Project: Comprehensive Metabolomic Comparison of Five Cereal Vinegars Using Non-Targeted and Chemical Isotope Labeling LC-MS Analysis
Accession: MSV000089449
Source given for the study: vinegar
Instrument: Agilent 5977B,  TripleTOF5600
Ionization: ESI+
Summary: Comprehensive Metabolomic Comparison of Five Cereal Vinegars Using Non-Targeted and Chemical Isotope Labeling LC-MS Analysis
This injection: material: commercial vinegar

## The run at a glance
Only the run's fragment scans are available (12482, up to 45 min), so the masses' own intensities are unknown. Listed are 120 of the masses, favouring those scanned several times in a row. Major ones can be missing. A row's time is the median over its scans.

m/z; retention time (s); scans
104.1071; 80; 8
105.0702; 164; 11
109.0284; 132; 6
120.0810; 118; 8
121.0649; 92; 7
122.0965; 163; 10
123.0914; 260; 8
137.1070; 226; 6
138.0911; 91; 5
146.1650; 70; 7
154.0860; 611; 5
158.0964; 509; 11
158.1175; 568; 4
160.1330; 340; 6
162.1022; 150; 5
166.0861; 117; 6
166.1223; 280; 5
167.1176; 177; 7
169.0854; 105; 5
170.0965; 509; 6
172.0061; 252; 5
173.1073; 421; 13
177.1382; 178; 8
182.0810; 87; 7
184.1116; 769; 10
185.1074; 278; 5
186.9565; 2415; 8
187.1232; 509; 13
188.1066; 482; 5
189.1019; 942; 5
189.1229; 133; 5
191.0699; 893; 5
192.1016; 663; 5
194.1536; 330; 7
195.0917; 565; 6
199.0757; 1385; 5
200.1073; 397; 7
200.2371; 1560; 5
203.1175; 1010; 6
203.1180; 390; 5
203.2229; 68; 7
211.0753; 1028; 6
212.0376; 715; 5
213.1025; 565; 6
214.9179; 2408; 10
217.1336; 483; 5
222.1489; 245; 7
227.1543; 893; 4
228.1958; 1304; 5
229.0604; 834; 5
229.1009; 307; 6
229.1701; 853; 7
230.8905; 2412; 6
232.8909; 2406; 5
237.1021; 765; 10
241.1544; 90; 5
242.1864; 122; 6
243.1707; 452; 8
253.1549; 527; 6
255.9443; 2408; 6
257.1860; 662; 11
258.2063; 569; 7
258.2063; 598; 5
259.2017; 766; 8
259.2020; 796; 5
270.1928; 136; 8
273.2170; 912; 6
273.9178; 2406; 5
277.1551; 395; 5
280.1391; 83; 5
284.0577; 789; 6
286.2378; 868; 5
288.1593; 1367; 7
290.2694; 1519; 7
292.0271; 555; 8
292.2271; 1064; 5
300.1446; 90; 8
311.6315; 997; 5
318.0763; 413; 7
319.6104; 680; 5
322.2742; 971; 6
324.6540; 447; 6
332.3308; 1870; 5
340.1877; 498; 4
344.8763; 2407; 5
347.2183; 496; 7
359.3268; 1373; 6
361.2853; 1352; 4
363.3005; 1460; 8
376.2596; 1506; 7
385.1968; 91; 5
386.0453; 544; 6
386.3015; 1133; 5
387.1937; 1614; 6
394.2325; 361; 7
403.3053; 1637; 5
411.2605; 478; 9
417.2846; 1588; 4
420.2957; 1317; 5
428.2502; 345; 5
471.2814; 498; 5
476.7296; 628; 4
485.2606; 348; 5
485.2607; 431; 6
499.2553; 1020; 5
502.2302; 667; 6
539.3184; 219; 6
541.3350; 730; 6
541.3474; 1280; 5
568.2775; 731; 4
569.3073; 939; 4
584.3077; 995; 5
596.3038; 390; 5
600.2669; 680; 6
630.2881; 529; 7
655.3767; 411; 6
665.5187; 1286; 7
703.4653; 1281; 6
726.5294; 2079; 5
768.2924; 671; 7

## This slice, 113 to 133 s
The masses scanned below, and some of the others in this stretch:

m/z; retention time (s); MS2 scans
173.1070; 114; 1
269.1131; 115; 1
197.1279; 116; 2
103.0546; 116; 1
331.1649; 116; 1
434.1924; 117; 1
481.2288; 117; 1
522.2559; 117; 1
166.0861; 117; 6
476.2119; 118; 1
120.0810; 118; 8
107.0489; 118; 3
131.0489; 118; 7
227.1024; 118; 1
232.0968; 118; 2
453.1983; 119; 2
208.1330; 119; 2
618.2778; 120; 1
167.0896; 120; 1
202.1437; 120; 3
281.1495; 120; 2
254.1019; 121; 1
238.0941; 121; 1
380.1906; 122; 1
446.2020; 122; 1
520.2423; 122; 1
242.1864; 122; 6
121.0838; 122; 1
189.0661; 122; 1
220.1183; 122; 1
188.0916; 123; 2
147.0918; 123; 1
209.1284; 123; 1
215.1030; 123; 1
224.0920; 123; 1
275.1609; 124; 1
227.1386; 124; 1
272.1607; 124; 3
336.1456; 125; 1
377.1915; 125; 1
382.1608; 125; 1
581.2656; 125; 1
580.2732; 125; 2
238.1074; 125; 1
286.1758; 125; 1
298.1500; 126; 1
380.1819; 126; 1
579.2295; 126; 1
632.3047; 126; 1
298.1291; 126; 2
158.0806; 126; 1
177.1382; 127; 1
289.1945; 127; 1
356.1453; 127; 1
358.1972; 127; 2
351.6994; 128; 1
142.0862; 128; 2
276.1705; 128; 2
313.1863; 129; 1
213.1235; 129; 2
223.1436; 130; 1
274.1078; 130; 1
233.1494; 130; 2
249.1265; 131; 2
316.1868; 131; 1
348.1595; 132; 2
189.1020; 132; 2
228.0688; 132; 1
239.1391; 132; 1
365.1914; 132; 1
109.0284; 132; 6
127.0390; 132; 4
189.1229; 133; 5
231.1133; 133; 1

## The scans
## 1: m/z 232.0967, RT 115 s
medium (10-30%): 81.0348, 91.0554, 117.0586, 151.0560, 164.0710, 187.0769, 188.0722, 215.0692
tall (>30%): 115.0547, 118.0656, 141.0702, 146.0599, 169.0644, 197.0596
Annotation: The ion is C13H14NO3+. Likely class: Tetrahydroisoquinolines.
Assigned peaks:
  197.0596 = C13H9O2+ (loss of H2O + NH3)
  188.0722 = C11H10NO2+ (loss of C2H4O)
  187.0769 = C12H11O2+ (loss of CH3NO)
  169.0644 = C12H9O+ (loss of CH5NO2)
  164.0710 = C9H10NO2+ (loss of C4H4O)
  146.0599 = C9H8NO+ (loss of C4H6O2)
  141.0702 = C11H9+ (loss of C2H5NO3)
  118.0656 = C8H8N+
  117.0586 = C8H7N+•
  115.0547 = C9H7+
  91.0554 = C7H7+
  81.0348 = C5H5O+

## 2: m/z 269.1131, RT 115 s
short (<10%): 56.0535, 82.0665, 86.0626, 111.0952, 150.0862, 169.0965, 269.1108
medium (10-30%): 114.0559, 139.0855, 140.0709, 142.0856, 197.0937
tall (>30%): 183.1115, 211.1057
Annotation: Precursor loses C5H7NO3 to 140.0709. Small ions: 114.0559 C5H8NO2+, 82.0665 C5H8N+.

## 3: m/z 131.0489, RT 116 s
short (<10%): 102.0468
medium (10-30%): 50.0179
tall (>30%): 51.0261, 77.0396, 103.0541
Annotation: The ion is C9H7O+.
Assigned peaks:
  103.0541 = C8H7+ (loss of CO)
  77.0396 = C6H5+ (loss of C3H2O)

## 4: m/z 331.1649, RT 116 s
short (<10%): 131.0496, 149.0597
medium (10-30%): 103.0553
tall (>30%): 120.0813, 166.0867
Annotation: The ion is C18H23N2O4+. Likely class: Carboxylic acids and derivatives.
Assigned peaks:
  166.0867 = C9H12NO2+
  149.0597 = C9H9O2+
  131.0496 = C9H7O+
  120.0813 = C8H10N+
  103.0553 = C8H7+

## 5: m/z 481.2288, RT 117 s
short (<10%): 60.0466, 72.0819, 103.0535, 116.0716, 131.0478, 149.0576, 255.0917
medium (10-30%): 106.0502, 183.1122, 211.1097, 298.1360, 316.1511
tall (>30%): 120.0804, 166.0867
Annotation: C22H33N4O8+; most likely C22H32N4O8 as [M+H]+. No structure assigned. Likely class: Polypeptides.
Assigned peaks:
  316.1511 = C13H22N3O6+
  255.0917 = C18H11N2+
  211.1097 = C10H15N2O3+
  183.1122 = C9H15N2O2+
  166.0867 = C9H12NO2+
  120.0804 = C8H10N+
  116.0716 = C5H10NO2+
  106.0502 = C3H8NO3+
  103.0535 = C8H7+
  72.0819 = C4H10N+

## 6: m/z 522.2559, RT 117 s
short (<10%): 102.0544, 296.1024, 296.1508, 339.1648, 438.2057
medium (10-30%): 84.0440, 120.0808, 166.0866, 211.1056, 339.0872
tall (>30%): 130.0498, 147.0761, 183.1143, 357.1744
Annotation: C24H36N5O8+; most likely C24H35N5O8 as [M+H]+. No structure assigned.
Assigned peaks:
  357.1744 = C22H21N4O+
  183.1143 = C9H15N2O2+
  166.0866 = C9H12NO2+
  147.0761 = C5H11N2O3+
  130.0498 = C5H8NO3+
  120.0808 = C8H10N+
  102.0544 = C4H8NO2+
  84.0440 = C4H6NO+

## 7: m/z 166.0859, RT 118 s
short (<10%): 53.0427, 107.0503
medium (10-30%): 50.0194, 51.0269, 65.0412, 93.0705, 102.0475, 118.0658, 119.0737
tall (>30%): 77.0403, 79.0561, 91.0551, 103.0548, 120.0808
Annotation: The ion is C9H12NO2+.
Assigned peaks:
  120.0808 = C8H10N+ (loss of CH2O2)
  119.0737 = C8H9N+•
  118.0658 = C8H8N+ (loss of CH4O2)
  107.0503 = C7H7O+ (loss of C2H5NO)
  103.0548 = C8H7+ (loss of CH5NO2)
  102.0475 = C8H6+•
  93.0705 = C7H9+ (loss of C2H3NO2)
  91.0551 = C7H7+ (loss of C2H5NO2)

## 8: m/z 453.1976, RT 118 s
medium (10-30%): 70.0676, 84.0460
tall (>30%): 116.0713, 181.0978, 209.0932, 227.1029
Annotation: The ion is C20H29N4O8+.
Assigned peaks:
  227.1029 = C10H15N2O4+
  209.0932 = C10H13N2O3+
  181.0978 = C9H13N2O2+
  116.0713 = C5H10NO2+

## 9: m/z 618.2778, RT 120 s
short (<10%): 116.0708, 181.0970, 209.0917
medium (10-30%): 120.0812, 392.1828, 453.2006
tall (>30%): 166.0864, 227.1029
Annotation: C29H40N5O10+; most likely C29H39N5O10 as [M+H]+. No structure assigned.
Structure candidates for C29H39N5O10 [M+H]+, most likely first:
  NC(CCC(=O)O)C(=O)N1CCCC1C(=O)N1CCCC1C(=O)NC(CCC(=O)O)C(=O)NC(Cc1ccccc1)C(=O)O (in silico) 0.17
  none of these 0.83
Assigned peaks:
  392.1828 = C19H26N3O6+
  227.1029 = C10H15N2O4+
  209.0917 = C10H13N2O3+
  181.0970 = C9H13N2O2+
  166.0864 = C9H12NO2+
  120.0812 = C8H10N+
  116.0708 = C5H10NO2+

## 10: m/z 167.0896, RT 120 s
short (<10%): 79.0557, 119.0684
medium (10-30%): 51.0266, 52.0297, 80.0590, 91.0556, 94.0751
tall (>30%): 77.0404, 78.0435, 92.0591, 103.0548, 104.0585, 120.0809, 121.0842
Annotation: The ion is C9H12NO2+. What was isolated is the M+1 isotope of that ion.

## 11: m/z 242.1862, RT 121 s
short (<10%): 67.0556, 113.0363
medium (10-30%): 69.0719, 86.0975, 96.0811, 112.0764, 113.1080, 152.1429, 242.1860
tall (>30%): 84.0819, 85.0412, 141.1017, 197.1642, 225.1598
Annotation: C12H24N3O2+; most likely C12H23N3O2 as [M+H]+. No structure assigned.
Structure candidates for C12H23N3O2 [M+H]+, most likely first:
  3-(4-aminobutyl)-6-(2-methylpropyl)piperazine-2,5-dione, CC(C)CC1NC(=O)C(CCCCN)NC1=O 0.40
  3-(4-aminobutyl)-6-[(2S)-butan-2-yl]piperazine-2,5-dione, CCC(C)C1NC(=O)C(CCCCN)NC1=O (in silico) 0.10
  none of these 0.50
Assigned peaks:
  242.1860 = C12H24N3O2+ precursor
  225.1598 = C12H21N2O2+ (loss of NH3)
  197.1642 = C11H21N2O+ (loss of CH3NO)
  152.1429 = C10H18N+ (loss of C2H6N2O2)
  141.1017 = C7H13N2O+
  113.1080 = C6H13N2+
  112.0764 = C6H10NO+
  96.0811 = C6H10N+
  86.0975 = C5H12N+
  84.0819 = C5H10N+
  67.0556 = C5H7+

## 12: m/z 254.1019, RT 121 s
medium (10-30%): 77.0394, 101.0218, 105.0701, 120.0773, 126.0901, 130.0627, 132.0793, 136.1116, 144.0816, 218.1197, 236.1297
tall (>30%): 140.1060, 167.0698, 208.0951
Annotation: C12H16NO5+; most likely C12H15NO5 as [M+H]+. No structure assigned.
Assigned peaks:
  167.0698 = C9H11O3+ (loss of C3H5NO2)
  144.0816 = C10H10N+
  136.1116 = C9H14N+
  105.0701 = C8H9+
  77.0394 = C6H5+

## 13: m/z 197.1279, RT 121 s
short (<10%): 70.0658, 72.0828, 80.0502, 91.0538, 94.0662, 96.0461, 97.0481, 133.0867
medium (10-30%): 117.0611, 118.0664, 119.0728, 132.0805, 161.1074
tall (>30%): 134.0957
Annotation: The ion is C10H17N2O2+.
Assigned peaks:
  161.1074 = C10H13N2+ (loss of 2 H2O)
  134.0957 = C9H12N+ (loss of CH5NO2)
  132.0805 = C9H10N+
  119.0728 = C8H9N+•
  118.0664 = C8H8N+
  94.0662 = C6H8N+
  91.0538 = C7H7+
  70.0658 = C4H8N+

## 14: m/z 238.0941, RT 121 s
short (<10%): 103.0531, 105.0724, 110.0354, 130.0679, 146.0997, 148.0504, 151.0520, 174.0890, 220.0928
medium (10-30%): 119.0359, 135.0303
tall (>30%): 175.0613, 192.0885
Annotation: C9H12N5O3+; most likely C9H11N5O3 as [M+H]+. No structure assigned.
Structure candidates for C9H11N5O3 [M+H]+, most likely first:
  2-[(6-oxo-1,7-dihydropurin-2-yl)amino]butanoic acid, CCC(Nc1nc2nc[nH]c2c(=O)[nH]1)C(=O)O 0.45
  Sepiapterin, CC(O)C(=O)C1=Nc2c([nH]c(N)nc2=O)NC1 0.10
  CC1(O)Nc2nc3nc[nH]c3c(=O)n2C1(C)O 0.06
  none of these 0.39
Assigned peaks:
  192.0885 = C8H10N5O+ (loss of CH2O2)
  175.0613 = C8H7N4O+ (loss of CH5NO2)
  148.0504 = C7H6N3O+ (loss of C2H6N2O2)
  135.0303 = C5H3N4O+
  119.0359 = C5H3N4+
  110.0354 = C4H4N3O+

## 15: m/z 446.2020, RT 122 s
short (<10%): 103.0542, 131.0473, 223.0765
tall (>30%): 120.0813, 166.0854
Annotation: Small ions: 120.0813 C8H10N+, 103.0542 C8H7+. Possible markers: 120.0813 (phenylalanine immonium).

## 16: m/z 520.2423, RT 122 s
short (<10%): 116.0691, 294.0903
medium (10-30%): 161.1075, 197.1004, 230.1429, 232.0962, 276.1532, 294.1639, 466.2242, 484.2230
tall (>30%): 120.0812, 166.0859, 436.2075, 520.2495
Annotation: Precursor loses 2 H2O to 484.2230. Small ions: 161.1075 C10H13N2+, 120.0812 C8H10N+. Possible markers: 120.0812 (phenylalanine immonium).

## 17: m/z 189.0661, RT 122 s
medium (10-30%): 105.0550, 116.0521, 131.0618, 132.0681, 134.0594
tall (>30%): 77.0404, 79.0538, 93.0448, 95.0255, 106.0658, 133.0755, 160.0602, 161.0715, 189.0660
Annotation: The ion is C10H9N2O2+. May be an in-source fragment.
Assigned peaks:
  189.0660 = C10H9N2O2+ precursor
  161.0715 = C9H9N2O+ (loss of CO)
  134.0594 = C8H8NO+ (loss of C2HNO)
  133.0755 = C8H9N2+ (loss of C2O2)
  132.0681 = C8H8N2+•
  131.0618 = C8H7N2+ (loss of C2H2O2)
  106.0658 = C7H8N+ (loss of C3HNO2)
  93.0448 = C5H5N2+ (loss of C5H4O2)
  79.0538 = C6H7+

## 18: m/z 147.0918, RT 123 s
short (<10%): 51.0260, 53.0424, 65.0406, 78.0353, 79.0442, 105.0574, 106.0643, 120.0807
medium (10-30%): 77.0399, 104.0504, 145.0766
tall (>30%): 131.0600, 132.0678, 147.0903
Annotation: Putatively Dimethylbenzimidazole (C9H10N2, [M+H]+): Cc1cc2nc[nH]c2cc1C.
Assigned peaks:
  132.0678 = C8H8N2+•
  131.0600 = C8H7N2+ (loss of CH4)
  120.0807 = C8H10N+ (loss of HCN)
  106.0643 = C7H8N+ (loss of C2H3N)
  104.0504 = C7H6N+ (loss of C2H5N)
  77.0399 = C6H5+ phenyl

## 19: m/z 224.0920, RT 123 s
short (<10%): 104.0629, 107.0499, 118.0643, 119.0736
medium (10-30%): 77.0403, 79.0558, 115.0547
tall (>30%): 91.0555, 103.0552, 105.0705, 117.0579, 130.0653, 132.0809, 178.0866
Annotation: The ion is C11H14NO4+.
Assigned peaks:
  178.0866 = C10H12NO2+ (loss of CH2O2)
  132.0809 = C9H10N+ (loss of C2H4O4)
  130.0653 = C9H8N+ (loss of C2H6O4)
  118.0643 = C8H8N+
  117.0579 = C8H7N+•
  115.0547 = C9H7+
  107.0499 = C7H7O+
  105.0705 = C8H9+
  103.0552 = C8H7+
  91.0555 = C7H7+

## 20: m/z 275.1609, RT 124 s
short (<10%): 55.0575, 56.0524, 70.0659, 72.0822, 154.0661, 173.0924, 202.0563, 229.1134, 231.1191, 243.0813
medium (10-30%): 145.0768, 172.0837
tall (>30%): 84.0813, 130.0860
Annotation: C12H23N2O5+; most likely C12H22N2O5 as [M+H]+. No structure assigned.
Assigned peaks:
  173.0924 = C7H13N2O3+
  145.0768 = C9H9N2+
  130.0860 = C6H12NO2+
  84.0813 = C5H10N+
  70.0659 = C4H8N+

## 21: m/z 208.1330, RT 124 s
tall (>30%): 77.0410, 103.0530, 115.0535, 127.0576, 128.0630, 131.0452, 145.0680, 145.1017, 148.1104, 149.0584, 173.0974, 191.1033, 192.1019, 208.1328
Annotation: The ion is C12H18NO2+.

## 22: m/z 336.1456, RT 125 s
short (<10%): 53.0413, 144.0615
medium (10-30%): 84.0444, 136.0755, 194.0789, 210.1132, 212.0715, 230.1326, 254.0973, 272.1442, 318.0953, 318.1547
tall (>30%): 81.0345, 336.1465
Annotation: Small ions: 84.0444 C4H6NO+, 81.0345 C5H5O+. Possible markers: 84.0444 (glutamate or glutamine fragment).

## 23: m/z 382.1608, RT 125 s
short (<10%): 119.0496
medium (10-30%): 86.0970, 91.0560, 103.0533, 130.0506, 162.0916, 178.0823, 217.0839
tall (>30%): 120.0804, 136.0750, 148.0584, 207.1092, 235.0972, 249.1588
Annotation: Tentatively Phe-Ser-Glu, NC(Cc1ccccc1)C(=O)NC(CO)C(=O)NC(CCC(=O)O)C(=O)O or a related isomer (C17H23N3O7, [M+H]+).
Structure candidates for C17H23N3O7 [M+H]+, most likely first:
  Phe-Ser-Glu, NC(Cc1ccccc1)C(=O)NC(CO)C(=O)NC(CCC(=O)O)C(=O)O 0.21
  none of these 0.79
Assigned peaks:
  249.1588 = C14H21N2O2+
  235.0972 = C13H15O4+
  217.0839 = C8H13N2O5+
  178.0823 = C5H12N3O4+
  162.0916 = C10H12NO+
  136.0750 = C8H10NO+
  130.0506 = C5H8NO3+
  120.0804 = C8H10N+
  119.0496 = C8H7O+
  86.0970 = C5H12N+

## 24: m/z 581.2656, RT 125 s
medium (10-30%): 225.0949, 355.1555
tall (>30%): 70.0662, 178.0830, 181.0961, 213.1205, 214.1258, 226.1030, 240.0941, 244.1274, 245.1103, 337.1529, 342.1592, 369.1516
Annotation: Small ions: 70.0662 C4H8N+. Possible markers: 70.0662 (proline immonium).

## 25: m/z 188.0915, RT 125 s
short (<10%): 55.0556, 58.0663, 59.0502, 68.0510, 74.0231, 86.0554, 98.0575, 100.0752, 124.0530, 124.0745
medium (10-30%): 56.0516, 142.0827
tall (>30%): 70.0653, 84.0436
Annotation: C8H14NO4+; most likely C8H13NO4 as [M+H]+. No structure assigned.
Assigned peaks:
  100.0752 = C5H10NO+ (loss of C3H4O3)
  84.0436 = C4H6NO+
  74.0231 = C2H4NO2+
  70.0653 = C4H8N+
  59.0502 = C3H7O+
  58.0663 = C3H8N+

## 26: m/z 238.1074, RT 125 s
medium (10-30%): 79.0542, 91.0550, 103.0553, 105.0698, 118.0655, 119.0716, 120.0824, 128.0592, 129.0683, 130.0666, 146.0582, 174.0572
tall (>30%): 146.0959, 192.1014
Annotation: Tentatively 1-carboxyethylphenylalanine, CC(NC(Cc1ccccc1)C(=O)O)C(=O)O or a related isomer (C12H15NO4, [M+H]+).
Structure candidates for C12H15NO4 [M+H]+, most likely first:
  1-carboxyethylphenylalanine, CC(NC(Cc1ccccc1)C(=O)O)C(=O)O 0.27
  none of these 0.73
Assigned peaks:
  192.1014 = C11H14NO2+ (loss of CH2O2)
  146.0959 = C10H12N+ (loss of C2H4O4)
  130.0666 = C9H8N+
  119.0716 = C5H11O3+
  118.0655 = C8H8N+
  105.0698 = C8H9+
  103.0553 = C8H7+
  91.0550 = C7H7+
  79.0542 = C6H7+

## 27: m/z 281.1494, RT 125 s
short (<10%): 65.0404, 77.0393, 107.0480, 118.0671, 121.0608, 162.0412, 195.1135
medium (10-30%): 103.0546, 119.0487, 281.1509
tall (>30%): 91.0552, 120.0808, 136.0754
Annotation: Tyrosyl-Valine, CC(C)C(NC(=O)C(N)Cc1ccc(O)cc1)C(=O)O or a close isomer (C14H20N2O4, [M+H]+).
Assigned peaks:
  281.1509 = C14H21N2O4+ precursor
  195.1135 = C10H15N2O2+ (loss of C4H6O2)
  136.0754 = C8H10NO+
  121.0608 = C3H9N2O3+
  120.0808 = C8H10N+
  119.0487 = C8H7O+
  103.0546 = C8H7+
  91.0552 = C7H7+
  77.0393 = C6H5+

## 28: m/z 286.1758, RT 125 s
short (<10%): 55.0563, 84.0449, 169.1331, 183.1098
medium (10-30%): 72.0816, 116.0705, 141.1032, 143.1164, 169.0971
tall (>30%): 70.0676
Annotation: The ion is C13H24N3O4+. This ion alone may not settle the call. Some main peaks are unassigned, so the spectrum may be mixed.

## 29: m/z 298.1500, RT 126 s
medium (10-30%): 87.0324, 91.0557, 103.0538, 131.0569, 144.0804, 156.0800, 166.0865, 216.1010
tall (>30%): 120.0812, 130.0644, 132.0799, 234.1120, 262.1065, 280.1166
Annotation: Ion formula probably C11H24NO8+. The call may need more than this one scan.
Assigned peaks:
  166.0865 = C9H12NO2+
  103.0538 = C8H7+

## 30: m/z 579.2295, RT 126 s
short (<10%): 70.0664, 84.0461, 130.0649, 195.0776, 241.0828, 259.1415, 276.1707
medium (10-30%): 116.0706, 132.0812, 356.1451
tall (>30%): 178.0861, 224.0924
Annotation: Ion C32H33F2N2O6+; neutral C32H32F2N2O6, RDBE 17; structure open.
Assigned peaks:
  178.0861 = C10H12NO2+
  116.0706 = C5H10NO2+
  70.0664 = C4H8N+

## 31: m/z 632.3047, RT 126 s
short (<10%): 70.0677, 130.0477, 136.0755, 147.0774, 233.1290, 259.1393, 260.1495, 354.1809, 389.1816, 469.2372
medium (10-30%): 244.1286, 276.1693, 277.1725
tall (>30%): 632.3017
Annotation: Tentatively Gliadins, NC(=O)CCC(NC(=O)C1CCCN1C(=O)C(CCC(N)=O)NC(=O)C1CCCN1C(=O)C(N)Cc1ccc(O)cc1)C(=O)O or a related isomer (C29H41N7O9, [M+H]+).
Structure candidates for C29H41N7O9 [M+H]+, most likely first:
  Gliadins, NC(=O)CCC(NC(=O)C1CCCN1C(=O)C(CCC(N)=O)NC(=O)C1CCCN1C(=O)C(N)Cc1ccc(O)cc1)C(=O)O 0.35
  none of these 0.65
Assigned peaks:
  632.3017 = C29H42N7O9+ precursor
  277.1725 = C19H21N2+
  233.1290 = C13H17N2O2+
  147.0774 = C5H11N2O3+
  136.0755 = C8H10NO+

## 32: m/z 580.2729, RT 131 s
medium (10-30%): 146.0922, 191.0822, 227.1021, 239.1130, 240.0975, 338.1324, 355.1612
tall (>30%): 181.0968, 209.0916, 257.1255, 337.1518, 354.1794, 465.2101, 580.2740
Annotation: C25H38N7O9+; most likely C25H37N7O9 as [M+H]+. No structure assigned.
Structure candidates for C25H37N7O9 [M+H]+, most likely first:
  NC(=O)CCC(NC(=O)C1CCCN1C(=O)C1CCC(=O)N1)C(=O)NC(CCC(N)=O)C(=O)N1CCCC1C(=O)O (in silico) 0.17
  none of these 0.83
Assigned peaks:
  580.2740 = C25H38N7O9+ precursor
  355.1612 = C15H23N4O6+
  338.1324 = C10H20N5O8+
  240.0975 = C10H14N3O4+
  191.0822 = C10H11N2O2+
  181.0968 = C9H13N2O2+
  146.0922 = C5H12N3O2+

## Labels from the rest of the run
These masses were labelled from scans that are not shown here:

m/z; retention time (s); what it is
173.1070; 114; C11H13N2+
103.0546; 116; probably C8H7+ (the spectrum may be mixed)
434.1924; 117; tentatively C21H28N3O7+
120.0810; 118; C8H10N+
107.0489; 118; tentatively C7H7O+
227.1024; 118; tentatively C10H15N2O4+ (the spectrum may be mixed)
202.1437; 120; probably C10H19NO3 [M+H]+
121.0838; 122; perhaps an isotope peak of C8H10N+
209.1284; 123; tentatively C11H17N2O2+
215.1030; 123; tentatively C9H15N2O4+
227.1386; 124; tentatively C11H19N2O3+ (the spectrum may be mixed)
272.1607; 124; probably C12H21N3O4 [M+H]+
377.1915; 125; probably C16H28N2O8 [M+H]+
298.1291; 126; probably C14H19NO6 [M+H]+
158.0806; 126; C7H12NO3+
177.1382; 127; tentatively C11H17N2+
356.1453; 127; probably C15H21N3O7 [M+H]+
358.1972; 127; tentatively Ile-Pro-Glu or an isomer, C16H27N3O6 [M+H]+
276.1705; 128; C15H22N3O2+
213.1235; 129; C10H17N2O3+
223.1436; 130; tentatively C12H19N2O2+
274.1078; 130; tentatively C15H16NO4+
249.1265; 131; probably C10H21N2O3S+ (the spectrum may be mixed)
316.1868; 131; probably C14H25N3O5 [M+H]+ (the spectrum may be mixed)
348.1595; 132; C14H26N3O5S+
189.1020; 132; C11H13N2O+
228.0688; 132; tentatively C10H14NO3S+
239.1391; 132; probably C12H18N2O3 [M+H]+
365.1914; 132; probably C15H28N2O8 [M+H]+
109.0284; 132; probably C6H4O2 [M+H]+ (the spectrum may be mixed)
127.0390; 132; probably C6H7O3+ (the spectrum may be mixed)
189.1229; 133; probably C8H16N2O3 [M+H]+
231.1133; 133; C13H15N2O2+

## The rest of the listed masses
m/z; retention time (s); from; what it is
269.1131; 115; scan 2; no label
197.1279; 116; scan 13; C10H17N2O2+
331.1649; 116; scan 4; C18H23N2O4+
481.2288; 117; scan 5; probably C22H32N4O8 [M+H]+
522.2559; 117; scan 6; probably C24H35N5O8 [M+H]+
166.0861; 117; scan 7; C9H12NO2+
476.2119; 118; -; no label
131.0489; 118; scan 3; C9H7O+
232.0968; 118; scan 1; C13H14NO3+
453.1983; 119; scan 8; C20H29N4O8+
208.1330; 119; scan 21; probably C12H18NO2+
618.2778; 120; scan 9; probably C29H39N5O10 [M+H]+
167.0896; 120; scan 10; perhaps an isotope peak of C9H12NO2+
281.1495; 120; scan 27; Tyrosyl-Valine or an isomer, C14H20N2O4 [M+H]+
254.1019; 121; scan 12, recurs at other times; probably C12H15NO5 [M+H]+ (perhaps background, or a peak's tail)
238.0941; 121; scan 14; probably C9H11N5O3 [M+H]+
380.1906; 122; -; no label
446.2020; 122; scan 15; no label
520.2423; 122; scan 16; no label
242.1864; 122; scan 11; probably C12H23N3O2 [M+H]+
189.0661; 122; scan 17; C10H9N2O2+
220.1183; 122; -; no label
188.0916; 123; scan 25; probably C8H13NO4 [M+H]+
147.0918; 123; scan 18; putatively Dimethylbenzimidazole, C9H10N2 [M+H]+
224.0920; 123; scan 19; C11H14NO4+
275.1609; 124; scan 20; probably C12H22N2O5 [M+H]+
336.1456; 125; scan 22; no label
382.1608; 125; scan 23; tentatively Phe-Ser-Glu or an isomer, C17H23N3O7 [M+H]+
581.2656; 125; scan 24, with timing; probably [2M+K]+ of the molecule that gives 272.1607 (C12H21N3O4)
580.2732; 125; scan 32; probably C25H37N7O9 [M+H]+
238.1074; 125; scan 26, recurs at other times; tentatively 1-carboxyethylphenylalanine or an isomer, C12H15NO4 [M+H]+ (perhaps background, or a peak's tail)
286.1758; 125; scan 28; probably C13H24N3O4+ (the spectrum may be mixed)
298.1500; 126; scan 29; tentatively C11H24NO8+
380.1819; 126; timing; probably [M+Na]+ of the molecule that gives 358.1972 (tentatively Ile-Pro-Glu or an isomer)
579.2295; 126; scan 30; C32H33F2N2O6+
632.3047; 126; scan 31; tentatively Gliadins or an isomer, C29H41N7O9 [M+H]+
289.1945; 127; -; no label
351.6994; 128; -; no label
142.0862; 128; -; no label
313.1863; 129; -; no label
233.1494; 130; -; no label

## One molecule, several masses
- At 124 s, 2 masses probably come from one molecule, C12H21N3O4: 272.1607 [M+H]+ and 581.2656 [2M+K]+.
- At 127 s, 2 masses probably come from one molecule, tentatively Ile-Pro-Glu or an isomer (C16H27N3O6): 358.1972 [M+H]+ and 380.1819 [M+Na]+.